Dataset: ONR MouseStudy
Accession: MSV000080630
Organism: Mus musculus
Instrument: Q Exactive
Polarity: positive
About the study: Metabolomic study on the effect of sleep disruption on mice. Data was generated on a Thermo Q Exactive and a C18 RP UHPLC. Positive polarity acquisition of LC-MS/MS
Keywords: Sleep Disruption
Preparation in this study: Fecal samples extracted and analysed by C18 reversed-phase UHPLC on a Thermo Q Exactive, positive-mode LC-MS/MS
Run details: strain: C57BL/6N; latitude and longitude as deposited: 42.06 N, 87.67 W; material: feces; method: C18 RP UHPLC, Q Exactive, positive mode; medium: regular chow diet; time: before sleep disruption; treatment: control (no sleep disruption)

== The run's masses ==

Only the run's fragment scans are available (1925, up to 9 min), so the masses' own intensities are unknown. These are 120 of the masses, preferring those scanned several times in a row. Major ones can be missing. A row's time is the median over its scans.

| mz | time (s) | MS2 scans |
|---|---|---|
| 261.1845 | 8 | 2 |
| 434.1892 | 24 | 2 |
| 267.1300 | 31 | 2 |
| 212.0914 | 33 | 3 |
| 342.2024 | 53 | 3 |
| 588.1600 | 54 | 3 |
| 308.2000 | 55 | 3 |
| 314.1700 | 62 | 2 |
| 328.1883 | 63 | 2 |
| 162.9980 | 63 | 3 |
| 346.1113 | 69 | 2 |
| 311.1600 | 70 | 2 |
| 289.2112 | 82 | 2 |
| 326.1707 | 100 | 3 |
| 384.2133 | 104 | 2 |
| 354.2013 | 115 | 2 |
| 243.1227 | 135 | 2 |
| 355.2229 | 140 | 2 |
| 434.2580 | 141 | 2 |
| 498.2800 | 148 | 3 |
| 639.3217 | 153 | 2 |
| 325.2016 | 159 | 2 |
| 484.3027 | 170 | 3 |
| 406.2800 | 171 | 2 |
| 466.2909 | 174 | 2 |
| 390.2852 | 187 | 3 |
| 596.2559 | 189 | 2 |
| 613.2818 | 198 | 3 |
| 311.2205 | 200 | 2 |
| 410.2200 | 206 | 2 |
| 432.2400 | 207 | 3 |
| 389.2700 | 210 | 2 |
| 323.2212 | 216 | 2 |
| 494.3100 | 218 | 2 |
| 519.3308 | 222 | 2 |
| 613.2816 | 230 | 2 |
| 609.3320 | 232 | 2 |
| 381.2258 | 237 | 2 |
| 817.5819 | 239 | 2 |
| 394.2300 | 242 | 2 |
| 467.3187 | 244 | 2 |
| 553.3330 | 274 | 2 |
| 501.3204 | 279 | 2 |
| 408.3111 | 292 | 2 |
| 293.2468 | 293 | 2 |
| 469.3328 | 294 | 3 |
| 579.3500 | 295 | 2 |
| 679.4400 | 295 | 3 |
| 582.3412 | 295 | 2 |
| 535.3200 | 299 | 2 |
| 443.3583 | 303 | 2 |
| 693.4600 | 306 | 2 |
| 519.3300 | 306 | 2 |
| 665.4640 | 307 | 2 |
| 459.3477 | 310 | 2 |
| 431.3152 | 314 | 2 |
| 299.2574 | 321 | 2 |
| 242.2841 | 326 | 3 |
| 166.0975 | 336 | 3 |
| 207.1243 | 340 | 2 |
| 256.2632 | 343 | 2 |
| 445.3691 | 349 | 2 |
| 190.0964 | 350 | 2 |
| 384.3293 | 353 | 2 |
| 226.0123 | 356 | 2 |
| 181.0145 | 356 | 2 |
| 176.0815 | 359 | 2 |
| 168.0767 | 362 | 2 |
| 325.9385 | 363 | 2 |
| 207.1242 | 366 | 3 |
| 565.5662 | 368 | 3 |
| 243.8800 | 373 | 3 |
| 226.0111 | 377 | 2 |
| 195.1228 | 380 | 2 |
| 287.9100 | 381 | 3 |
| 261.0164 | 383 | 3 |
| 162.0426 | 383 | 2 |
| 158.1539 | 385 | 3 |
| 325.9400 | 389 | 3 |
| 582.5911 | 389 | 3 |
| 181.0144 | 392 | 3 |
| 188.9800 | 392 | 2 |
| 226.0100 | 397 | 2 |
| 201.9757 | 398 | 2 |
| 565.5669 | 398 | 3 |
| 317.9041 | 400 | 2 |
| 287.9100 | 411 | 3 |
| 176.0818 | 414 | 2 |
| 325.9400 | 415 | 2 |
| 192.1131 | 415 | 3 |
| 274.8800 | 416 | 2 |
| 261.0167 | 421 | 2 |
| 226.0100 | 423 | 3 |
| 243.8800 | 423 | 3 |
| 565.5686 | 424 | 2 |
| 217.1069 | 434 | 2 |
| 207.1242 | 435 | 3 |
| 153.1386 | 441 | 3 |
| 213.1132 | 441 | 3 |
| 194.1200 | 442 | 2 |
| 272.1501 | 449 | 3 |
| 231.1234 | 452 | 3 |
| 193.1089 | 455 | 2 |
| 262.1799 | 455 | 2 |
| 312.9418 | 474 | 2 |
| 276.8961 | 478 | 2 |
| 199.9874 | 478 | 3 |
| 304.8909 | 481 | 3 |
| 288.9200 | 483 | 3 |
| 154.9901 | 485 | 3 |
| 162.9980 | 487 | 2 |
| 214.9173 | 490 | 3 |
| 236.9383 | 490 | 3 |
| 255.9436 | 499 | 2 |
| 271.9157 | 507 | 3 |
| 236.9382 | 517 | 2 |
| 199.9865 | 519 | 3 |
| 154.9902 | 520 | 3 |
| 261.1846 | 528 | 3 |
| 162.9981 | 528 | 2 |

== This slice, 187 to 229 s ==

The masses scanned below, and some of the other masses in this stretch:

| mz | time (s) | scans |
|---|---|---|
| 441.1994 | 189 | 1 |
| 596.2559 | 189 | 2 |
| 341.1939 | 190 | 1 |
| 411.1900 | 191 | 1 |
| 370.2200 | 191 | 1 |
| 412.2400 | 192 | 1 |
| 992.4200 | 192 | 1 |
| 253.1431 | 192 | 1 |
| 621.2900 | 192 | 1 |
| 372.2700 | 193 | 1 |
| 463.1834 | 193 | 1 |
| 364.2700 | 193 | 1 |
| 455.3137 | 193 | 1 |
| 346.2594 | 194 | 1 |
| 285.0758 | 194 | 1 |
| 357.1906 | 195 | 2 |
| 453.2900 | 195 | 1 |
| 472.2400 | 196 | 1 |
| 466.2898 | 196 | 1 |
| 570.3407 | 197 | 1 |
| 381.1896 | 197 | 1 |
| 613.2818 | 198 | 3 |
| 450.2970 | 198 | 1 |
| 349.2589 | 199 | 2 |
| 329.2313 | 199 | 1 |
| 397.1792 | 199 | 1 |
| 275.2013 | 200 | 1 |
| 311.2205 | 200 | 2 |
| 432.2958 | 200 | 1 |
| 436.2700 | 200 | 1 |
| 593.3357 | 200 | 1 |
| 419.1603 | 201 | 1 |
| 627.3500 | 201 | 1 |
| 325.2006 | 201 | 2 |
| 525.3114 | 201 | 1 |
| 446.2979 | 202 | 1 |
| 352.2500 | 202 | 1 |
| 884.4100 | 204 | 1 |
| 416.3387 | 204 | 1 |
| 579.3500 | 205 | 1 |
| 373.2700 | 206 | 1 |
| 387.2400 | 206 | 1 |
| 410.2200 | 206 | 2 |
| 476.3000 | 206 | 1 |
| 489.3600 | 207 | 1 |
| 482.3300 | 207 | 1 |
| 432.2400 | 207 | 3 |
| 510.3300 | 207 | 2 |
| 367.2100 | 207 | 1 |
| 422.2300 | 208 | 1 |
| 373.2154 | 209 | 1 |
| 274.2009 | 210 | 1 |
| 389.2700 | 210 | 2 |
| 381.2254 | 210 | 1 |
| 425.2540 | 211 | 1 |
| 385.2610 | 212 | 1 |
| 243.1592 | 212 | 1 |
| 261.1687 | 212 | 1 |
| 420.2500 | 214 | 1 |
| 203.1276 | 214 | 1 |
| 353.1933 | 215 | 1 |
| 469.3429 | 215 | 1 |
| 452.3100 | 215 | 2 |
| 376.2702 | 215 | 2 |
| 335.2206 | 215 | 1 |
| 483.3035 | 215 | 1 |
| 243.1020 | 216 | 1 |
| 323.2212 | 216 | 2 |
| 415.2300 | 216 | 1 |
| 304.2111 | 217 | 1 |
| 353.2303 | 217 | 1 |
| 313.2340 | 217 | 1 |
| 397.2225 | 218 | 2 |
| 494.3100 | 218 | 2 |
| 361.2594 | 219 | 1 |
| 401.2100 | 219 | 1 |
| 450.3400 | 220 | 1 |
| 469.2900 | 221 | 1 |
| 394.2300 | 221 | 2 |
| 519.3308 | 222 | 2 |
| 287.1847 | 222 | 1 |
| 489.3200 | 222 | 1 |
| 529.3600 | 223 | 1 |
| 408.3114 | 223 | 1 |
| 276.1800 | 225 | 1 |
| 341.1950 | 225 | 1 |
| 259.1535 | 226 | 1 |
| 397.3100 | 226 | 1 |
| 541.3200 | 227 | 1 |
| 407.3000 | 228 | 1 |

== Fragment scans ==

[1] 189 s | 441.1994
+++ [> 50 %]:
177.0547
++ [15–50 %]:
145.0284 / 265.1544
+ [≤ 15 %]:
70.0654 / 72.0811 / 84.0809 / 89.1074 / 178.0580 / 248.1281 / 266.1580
Assigned product ions: 265.1544 C14H21N2O3+, 177.0547 C10H9O3+, 145.0284 C9H5O2+. [M+H]+ of C24H28N2O6. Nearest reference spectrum Diferuloyl putrescine, COc1cc(C=CC(=O)NCCCCNC(=O)C=Cc2ccc(O)c(OC)c2)ccc1O; the fit is partial, so an isomer is as likely. Class: Benzenoids / Phenols.

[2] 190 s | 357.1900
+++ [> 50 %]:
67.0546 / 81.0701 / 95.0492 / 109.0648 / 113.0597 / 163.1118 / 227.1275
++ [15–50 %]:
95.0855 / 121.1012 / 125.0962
Low-mass fragments fit 95.0855 C7H11+, 81.0701 C6H9+, 67.0546 C5H7+.

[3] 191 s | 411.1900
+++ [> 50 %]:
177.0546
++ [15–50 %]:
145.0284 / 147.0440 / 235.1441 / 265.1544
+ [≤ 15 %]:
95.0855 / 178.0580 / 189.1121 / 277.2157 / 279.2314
Assigned ions: 235.1441 C13H19N2O2+, 177.0546 C10H9O3+, 147.0440 C9H7O2+. [M+H]+ of C23H26N2O5, probably COc1cc(C=CC(=O)NCCCCNC(=O)C=Cc2ccc(O)cc2)ccc1O. (p = 0.71). Likely class: Cinnamic acids and derivatives.
Ranked candidates for C23H26N2O5 [M+H]+:
COc1cc(C=CC(=O)NCCCCNC(=O)C=Cc2ccc(O)cc2)ccc1O 0.71
Coumaroyl feruloylputrescine, COc1cc(C=CC(=O)N(CCCCN)C(=O)C=Cc2ccc(O)cc2)ccc1O 0.04
other 0.25

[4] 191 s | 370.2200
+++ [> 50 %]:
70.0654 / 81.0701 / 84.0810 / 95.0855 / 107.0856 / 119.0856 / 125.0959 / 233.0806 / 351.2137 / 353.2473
Low-mass fragments fit 119.0856 C9H11+, 95.0855 C7H11+, 84.0810 C5H10N+, 81.0701 C6H9+, 70.0654 C4H8N+. Commonly read as 84.0810 (lysine or pipecolate immonium), 70.0654 (proline immonium), though other structures fit.

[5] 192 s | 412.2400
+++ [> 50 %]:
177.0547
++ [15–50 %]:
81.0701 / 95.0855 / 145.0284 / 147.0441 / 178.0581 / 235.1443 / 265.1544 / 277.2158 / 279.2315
Low-mass fragments fit 95.0855 C7H11+, 81.0701 C6H9+.

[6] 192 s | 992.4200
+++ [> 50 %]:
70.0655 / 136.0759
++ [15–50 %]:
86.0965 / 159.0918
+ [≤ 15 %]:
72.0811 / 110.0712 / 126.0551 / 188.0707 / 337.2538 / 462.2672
Best ion formula, uncertain: C46H62N11O12S+. This scan alone may not settle the call. (p = 0.84)

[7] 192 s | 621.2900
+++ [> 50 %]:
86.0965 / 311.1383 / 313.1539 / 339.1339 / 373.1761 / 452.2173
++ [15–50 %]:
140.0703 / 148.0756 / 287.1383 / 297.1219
Fragment formulas: 373.1761 C20H25N2O5+, 339.1339 C19H19N2O4+, 311.1383 C18H19N2O3+. Likely formula C33H40N4O8 ([M+H]+, ion C33H41N4O8+). (p = 0.90) Likely class: Tetrapyrroles and derivatives.

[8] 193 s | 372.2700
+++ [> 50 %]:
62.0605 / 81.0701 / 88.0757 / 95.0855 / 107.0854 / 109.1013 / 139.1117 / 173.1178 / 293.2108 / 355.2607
Low-mass fragments fit 107.0854 C8H11+, 95.0855 C7H11+, 88.0757 C4H10NO+, 81.0701 C6H9+, 62.0605 C2H8NO+.

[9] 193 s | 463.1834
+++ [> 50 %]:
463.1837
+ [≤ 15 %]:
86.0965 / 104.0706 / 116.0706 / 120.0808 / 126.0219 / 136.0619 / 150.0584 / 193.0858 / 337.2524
Elutes with scan 1, and the two masses fit one molecule, C24H28N2O6, as [M+H]+ there and [M+Na]+ here. That would make the ion C24H28N2NaO6+.

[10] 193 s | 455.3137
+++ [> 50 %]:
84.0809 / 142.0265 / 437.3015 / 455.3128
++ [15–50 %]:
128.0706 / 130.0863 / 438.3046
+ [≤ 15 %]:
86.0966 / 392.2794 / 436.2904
Losses from the precursor: H2O to 437.3015. Low-mass fragments fit 86.0966 C5H12N+, 84.0809 C5H10N+. Commonly read as 86.0966 (leucine or isoleucine immonium), 84.0809 (lysine or pipecolate immonium), though other structures fit.

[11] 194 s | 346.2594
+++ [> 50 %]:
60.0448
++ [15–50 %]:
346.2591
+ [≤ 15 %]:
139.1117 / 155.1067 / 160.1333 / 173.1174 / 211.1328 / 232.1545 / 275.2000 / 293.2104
Best ion formula, uncertain: C18H36NO5+. This scan alone may not settle the call. (p = 0.86)

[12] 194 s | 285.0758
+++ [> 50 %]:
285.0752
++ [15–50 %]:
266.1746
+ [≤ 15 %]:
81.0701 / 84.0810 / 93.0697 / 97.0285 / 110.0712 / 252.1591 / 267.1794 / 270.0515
Low-mass fragments fit 84.0810 C5H10N+, 81.0701 C6H9+. Commonly read as 84.0810 (lysine or pipecolate immonium), though other structures fit.

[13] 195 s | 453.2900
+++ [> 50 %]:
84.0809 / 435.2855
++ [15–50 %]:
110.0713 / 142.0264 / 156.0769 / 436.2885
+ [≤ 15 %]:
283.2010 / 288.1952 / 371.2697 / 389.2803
Low-mass fragments fit 84.0809 C5H10N+. Commonly read as 84.0809 (lysine or pipecolate immonium), though other structures fit.

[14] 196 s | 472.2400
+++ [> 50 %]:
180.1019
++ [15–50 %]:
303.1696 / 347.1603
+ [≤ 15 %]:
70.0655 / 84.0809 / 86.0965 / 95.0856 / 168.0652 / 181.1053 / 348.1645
Low-mass fragments fit 95.0856 C7H11+, 86.0965 C5H12N+, 84.0809 C5H10N+, 70.0655 C4H8N+.

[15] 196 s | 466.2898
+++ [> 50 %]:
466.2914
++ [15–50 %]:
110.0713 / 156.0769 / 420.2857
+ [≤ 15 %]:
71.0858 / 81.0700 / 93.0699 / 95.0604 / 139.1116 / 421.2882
Losses from the precursor: CH2O2 to 420.2857. Fragment formulas: 420.2857 C23H38N3O4+, 156.0769 C6H10N3O2+, 139.1116 C9H15O+, 110.0713 C5H8N3+. Best ion formula, uncertain: C24H40N3O6+. (p = 0.64)

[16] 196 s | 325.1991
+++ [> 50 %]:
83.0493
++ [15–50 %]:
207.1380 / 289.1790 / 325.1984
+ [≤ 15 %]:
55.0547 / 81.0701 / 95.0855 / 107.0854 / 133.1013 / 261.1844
Fragments: 207.1380 C13H19O2+, 83.0493 C5H7O+. Ion formula C18H29O5+; adduct and structure open. (p = 1.00)

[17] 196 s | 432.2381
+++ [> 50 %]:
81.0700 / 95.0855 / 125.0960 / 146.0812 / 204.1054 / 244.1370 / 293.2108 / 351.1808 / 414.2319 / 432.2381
Best ion formula, uncertain: C21H38NO6S+. This scan alone may not settle the call. (p = 0.68)

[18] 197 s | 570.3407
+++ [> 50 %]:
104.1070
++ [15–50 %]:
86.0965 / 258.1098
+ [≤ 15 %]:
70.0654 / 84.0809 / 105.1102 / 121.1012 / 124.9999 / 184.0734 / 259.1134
Low-mass fragments fit 104.1070 C5H14NO+, 86.0965 C5H12N+, 84.0809 C5H10N+. Commonly read as 104.1070 (choline), though other structures fit. Tentative formulas, best first: C26H53NO10P+, score 0.15.

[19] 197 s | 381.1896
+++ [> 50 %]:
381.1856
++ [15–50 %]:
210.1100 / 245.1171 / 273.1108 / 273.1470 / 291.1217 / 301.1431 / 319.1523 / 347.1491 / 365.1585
No confident match or formula.

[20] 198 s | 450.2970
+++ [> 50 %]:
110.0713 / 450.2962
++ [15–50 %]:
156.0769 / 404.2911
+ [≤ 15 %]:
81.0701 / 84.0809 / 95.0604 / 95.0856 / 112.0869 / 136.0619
Losses from the precursor: CH2O2 to 404.2911. Likely formula C24H39N3O5 ([M+H]+, ion C24H40N3O5+). (p = 0.73) Likely class: Carboxylic acids and derivatives. This scan alone may not settle the call.

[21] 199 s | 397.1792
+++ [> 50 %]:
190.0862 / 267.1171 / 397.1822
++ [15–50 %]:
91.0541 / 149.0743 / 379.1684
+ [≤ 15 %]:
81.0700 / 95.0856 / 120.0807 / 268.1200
Peaks explained: 379.1684 C19H27N2O4S+, 267.1171 C13H19N2O2S+, 190.0862 C11H12NO2+, 149.0743 C5H13N2OS+, 120.0807 C8H10N+, 91.0541 C7H7+. Likely formula C19H28N2O5S ([M+H]+, ion C19H29N2O5S+). (p = 0.96).
Ranked candidates for C19H28N2O5S [M+H]+:
CC(C)(CO)C(O)C(=O)NCCC(=O)NCCSC(=O)Cc1ccccc1 (in silico) 0.21
other 0.79

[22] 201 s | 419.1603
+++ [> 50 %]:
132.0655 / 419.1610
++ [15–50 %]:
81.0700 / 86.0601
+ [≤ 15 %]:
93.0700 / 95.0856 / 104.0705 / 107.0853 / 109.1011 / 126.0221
Comes out with scan 21, and together they fit one molecule, C19H28N2O5S, as [M+H]+ there and [M+Na]+ here. That would make the ion C19H28N2NaO5S+.

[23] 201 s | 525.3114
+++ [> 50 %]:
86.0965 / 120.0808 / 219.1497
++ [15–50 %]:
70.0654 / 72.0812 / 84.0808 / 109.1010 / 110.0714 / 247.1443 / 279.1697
Peaks explained: 219.1497 C13H19N2O+, 120.0808 C8H10N+, 86.0965 C5H12N+. Likely formula C29H40N4O5 ([M+H]+, ion C29H41N4O5+). (p = 0.91)

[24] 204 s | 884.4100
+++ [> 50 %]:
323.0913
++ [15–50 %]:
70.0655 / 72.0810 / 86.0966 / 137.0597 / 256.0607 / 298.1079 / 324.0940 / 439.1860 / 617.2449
Low-mass fragments fit 86.0966 C5H12N+, 72.0810 C4H10N+, 70.0655 C4H8N+. Commonly read as 86.0966 (leucine or isoleucine immonium), 70.0655 (proline immonium), though other structures fit.

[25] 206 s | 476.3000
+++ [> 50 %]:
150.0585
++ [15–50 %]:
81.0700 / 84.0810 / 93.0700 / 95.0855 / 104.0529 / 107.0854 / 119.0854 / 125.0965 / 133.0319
Low-mass fragments fit 107.0854 C8H11+, 95.0855 C7H11+, 93.0700 C7H9+, 84.0810 C5H10N+, 81.0700 C6H9+. Commonly read as 84.0810 (lysine or pipecolate immonium), though other structures fit. Tentative formulas, best first: C24H46NO6S+, score 0.17.

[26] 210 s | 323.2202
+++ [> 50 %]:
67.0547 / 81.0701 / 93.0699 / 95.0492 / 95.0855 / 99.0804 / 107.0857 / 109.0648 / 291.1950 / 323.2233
Fragment formulas: 95.0492 C6H7O+, 81.0701 C6H9+. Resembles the [M+H-H2O]+ spectrum of FA 18:3;O2 (m/z 293.2111); the precursor differs by +CH2O. Ion formula C19H31O4+. Treat the relationship as a lead only.

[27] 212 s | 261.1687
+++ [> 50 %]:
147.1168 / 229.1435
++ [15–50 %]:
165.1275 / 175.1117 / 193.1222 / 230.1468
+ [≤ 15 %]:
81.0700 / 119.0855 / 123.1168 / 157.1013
Assigned ions: 229.1435 C12H21O4+, 147.1168 C11H15+. Likely formula C13H24O5 ([M+H]+, ion C13H25O5+). (p = 0.99).
Ranked candidates for C13H24O5 [M+H]+:
COC(=O)CCCCCCCCC(O)CC(=O)O (in silico) 0.08
3-methoxydodecanedioic acid, COC(CCCCCCCCC(=O)O)CC(=O)O 0.04
other 0.88

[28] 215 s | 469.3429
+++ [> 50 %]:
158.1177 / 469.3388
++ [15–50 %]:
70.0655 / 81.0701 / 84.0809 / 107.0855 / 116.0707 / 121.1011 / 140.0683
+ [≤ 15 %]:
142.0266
Low-mass fragments fit 116.0707 C5H10NO2+, 107.0855 C8H11+, 84.0809 C5H10N+, 81.0701 C6H9+, 70.0655 C4H8N+. Commonly read as 84.0809 (lysine or pipecolate immonium), 70.0655 (proline immonium), though other structures fit.

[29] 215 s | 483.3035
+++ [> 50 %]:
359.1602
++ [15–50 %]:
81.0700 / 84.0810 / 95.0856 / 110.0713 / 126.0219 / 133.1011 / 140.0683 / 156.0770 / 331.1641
Low-mass fragments fit 95.0856 C7H11+, 84.0810 C5H10N+, 81.0700 C6H9+. Commonly read as 84.0810 (lysine or pipecolate immonium), though other structures fit.

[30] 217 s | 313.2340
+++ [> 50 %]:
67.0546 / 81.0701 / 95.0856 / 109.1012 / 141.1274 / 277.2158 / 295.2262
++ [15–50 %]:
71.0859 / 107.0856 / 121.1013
Low-mass fragments fit 109.1012 C8H13+, 107.0856 C8H11+, 95.0856 C7H11+, 81.0701 C6H9+, 67.0546 C5H7+.

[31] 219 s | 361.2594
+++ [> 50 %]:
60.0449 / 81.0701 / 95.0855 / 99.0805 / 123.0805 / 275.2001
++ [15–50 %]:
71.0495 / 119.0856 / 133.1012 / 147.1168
Low-mass fragments fit 147.1168 C11H15+, 119.0856 C9H11+, 95.0855 C7H11+, 81.0701 C6H9+, 60.0449 C2H6NO+. Tentative formulas, best first: C20H33N4O2+, score 0.12.

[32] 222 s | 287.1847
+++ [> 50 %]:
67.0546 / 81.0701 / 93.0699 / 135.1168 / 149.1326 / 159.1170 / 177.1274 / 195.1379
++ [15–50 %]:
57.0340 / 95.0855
Fragments: 159.1170 C12H15+, 81.0701 C6H9+. Ion formula C15H27O5+; adduct and structure open. (p = 0.97)

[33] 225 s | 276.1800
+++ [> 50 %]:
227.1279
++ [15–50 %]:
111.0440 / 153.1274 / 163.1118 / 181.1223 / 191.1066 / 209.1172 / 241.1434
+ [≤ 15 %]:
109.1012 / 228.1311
Assigned ions: 227.1279 C12H19O4+, 191.1066 C12H15O2+. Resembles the [M+NH4]+ spectrum of 4-Oxododecanedioic acid (O=C(O)CCCCCCCC(=O)CCC(=O)O, m/z 262.1649); the precursor differs by +CH2. So [M+NH4]+ of C13H22O5. Suggests one more CH2 (methylated form or homolog). The formula is firmer than the structure.

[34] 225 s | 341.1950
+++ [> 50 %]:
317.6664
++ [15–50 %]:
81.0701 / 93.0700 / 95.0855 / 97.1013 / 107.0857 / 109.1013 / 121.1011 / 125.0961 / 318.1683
Best ion formula, uncertain: C18H29O6+. This scan alone may not settle the call. (p = 0.88)

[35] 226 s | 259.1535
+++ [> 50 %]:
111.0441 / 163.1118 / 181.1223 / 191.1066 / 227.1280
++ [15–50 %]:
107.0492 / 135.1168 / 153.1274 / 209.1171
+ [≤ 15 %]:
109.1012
Appears at about the same time as scan 33, and the two masses fit one molecule, C13H22O5, as [M+NH4]+ there and [M+H]+ here. So this ion is probably C13H23O5+.

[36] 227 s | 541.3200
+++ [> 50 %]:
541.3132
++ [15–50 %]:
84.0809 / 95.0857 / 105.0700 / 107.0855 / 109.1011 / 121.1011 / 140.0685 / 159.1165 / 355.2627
Low-mass fragments fit 159.1165 C12H15+, 109.1011 C8H13+, 107.0855 C8H11+, 95.0857 C7H11+, 84.0809 C5H10N+. Commonly read as 84.0809 (lysine or pipecolate immonium), though other structures fit.

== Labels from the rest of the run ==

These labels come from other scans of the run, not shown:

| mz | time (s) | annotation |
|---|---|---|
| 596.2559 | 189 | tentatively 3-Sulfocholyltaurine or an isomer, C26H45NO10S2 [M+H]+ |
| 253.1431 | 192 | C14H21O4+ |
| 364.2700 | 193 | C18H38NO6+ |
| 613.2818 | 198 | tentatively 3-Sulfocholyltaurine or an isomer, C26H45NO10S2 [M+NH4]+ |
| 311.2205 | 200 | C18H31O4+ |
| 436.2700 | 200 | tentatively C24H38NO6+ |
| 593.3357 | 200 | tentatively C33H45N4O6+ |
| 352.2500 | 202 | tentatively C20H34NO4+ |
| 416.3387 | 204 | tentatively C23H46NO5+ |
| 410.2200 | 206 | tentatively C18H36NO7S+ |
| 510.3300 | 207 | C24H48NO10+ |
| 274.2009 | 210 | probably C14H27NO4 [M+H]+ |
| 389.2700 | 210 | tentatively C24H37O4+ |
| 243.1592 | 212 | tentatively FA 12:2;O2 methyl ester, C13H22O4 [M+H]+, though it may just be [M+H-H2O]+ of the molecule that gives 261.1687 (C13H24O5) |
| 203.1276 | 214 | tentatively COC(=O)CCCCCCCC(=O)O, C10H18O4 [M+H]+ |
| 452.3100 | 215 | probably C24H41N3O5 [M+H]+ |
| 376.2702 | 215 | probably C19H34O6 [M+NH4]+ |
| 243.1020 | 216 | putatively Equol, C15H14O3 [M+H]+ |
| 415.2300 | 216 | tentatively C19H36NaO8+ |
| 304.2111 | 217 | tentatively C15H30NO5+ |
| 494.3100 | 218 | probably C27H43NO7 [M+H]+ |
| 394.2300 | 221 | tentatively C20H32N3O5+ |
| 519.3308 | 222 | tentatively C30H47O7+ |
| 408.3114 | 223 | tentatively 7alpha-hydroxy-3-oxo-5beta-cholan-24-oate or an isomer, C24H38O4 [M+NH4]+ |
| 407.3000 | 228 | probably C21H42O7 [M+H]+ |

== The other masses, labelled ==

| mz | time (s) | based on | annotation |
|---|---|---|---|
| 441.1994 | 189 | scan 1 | tentatively Diferuloyl putrescine or an isomer, C24H28N2O6 [M+H]+ |
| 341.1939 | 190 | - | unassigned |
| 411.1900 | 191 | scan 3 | likely COc1cc(C=CC(=O)NCCCCNC(=O)C=Cc2ccc(O)cc2)ccc1O, C23H26N2O5 [M+H]+ |
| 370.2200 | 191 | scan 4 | unassigned |
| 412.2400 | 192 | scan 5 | unassigned |
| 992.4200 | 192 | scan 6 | tentatively C46H62N11O12S+ |
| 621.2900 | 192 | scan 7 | probably C33H40N4O8 [M+H]+ |
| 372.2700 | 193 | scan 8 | unassigned |
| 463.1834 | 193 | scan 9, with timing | probably [M+Na]+ of the molecule that gives 441.1994 (tentatively Diferuloyl putrescine or an isomer) |
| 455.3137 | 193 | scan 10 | unassigned |
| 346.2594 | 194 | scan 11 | tentatively C18H36NO5+ |
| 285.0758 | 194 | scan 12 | unassigned |
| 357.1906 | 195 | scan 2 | unassigned |
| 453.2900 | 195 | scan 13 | unassigned |
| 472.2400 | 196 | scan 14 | unassigned |
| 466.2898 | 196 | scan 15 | tentatively C24H40N3O6+ |
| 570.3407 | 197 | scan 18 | unassigned |
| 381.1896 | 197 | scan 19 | unassigned |
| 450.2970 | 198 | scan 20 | probably C24H39N3O5 [M+H]+ |
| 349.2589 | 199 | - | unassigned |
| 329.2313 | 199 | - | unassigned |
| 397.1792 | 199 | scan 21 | probably C19H28N2O5S [M+H]+ |
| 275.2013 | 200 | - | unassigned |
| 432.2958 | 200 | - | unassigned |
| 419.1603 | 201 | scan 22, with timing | probably [M+Na]+ of the molecule that gives 397.1792 (C19H28N2O5S) |
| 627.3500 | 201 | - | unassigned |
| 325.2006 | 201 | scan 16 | C18H29O5+ |
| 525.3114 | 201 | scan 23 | probably C29H40N4O5 [M+H]+ |
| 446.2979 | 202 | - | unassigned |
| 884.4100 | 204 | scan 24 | unassigned |
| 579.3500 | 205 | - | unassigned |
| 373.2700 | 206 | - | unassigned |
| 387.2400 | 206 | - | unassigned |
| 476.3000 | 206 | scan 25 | unassigned |
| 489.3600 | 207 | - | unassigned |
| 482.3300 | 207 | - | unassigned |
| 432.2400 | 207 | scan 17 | tentatively C21H38NO6S+ |
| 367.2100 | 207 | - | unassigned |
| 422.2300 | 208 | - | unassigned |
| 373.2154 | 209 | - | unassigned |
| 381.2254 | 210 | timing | probably [M+Na]+ of the molecule that gives 376.2702 (C19H34O6) |
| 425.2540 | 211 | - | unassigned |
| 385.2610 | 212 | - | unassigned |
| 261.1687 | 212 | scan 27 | probably C13H24O5 [M+H]+ |
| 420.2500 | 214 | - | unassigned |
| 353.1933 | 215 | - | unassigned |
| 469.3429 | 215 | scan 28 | unassigned |
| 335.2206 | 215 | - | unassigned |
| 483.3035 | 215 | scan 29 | unassigned |
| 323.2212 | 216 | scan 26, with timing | probably [M+H-2H2O]+ of the molecule that gives 376.2702 (C19H34O6) |
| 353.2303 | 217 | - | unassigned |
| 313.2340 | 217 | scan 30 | unassigned |
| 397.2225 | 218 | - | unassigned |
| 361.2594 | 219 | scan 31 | unassigned |
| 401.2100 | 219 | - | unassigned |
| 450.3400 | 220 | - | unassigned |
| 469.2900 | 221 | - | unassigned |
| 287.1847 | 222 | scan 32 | C15H27O5+ |
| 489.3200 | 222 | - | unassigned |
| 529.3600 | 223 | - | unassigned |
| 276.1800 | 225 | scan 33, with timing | probably [M+NH4]+ of the molecule that gives 259.1535 (C13H22O5) |
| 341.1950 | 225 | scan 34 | tentatively C18H29O6+ |
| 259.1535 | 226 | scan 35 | probably C13H22O5 [M+H]+ |
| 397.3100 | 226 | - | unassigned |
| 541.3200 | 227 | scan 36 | unassigned |

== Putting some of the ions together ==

- At 189 s, 2 masses probably come from one molecule, tentatively Diferuloyl putrescine or an isomer (C24H28N2O6): 441.1994 [M+H]+ and 463.1834 [M+Na]+.
- At 199 s, 2 masses probably come from one molecule, C19H28N2O5S: 397.1792 [M+H]+ and 419.1603 [M+Na]+.
- At 215 s, 3 masses probably come from one molecule, C19H34O6: 376.2702 [M+NH4]+, 381.2254 [M+Na]+ and 323.2212 [M+H-2H2O]+.
- At 226 s, 2 masses probably come from one molecule, C13H22O5: 259.1535 [M+H]+ and 276.1800 [M+NH4]+.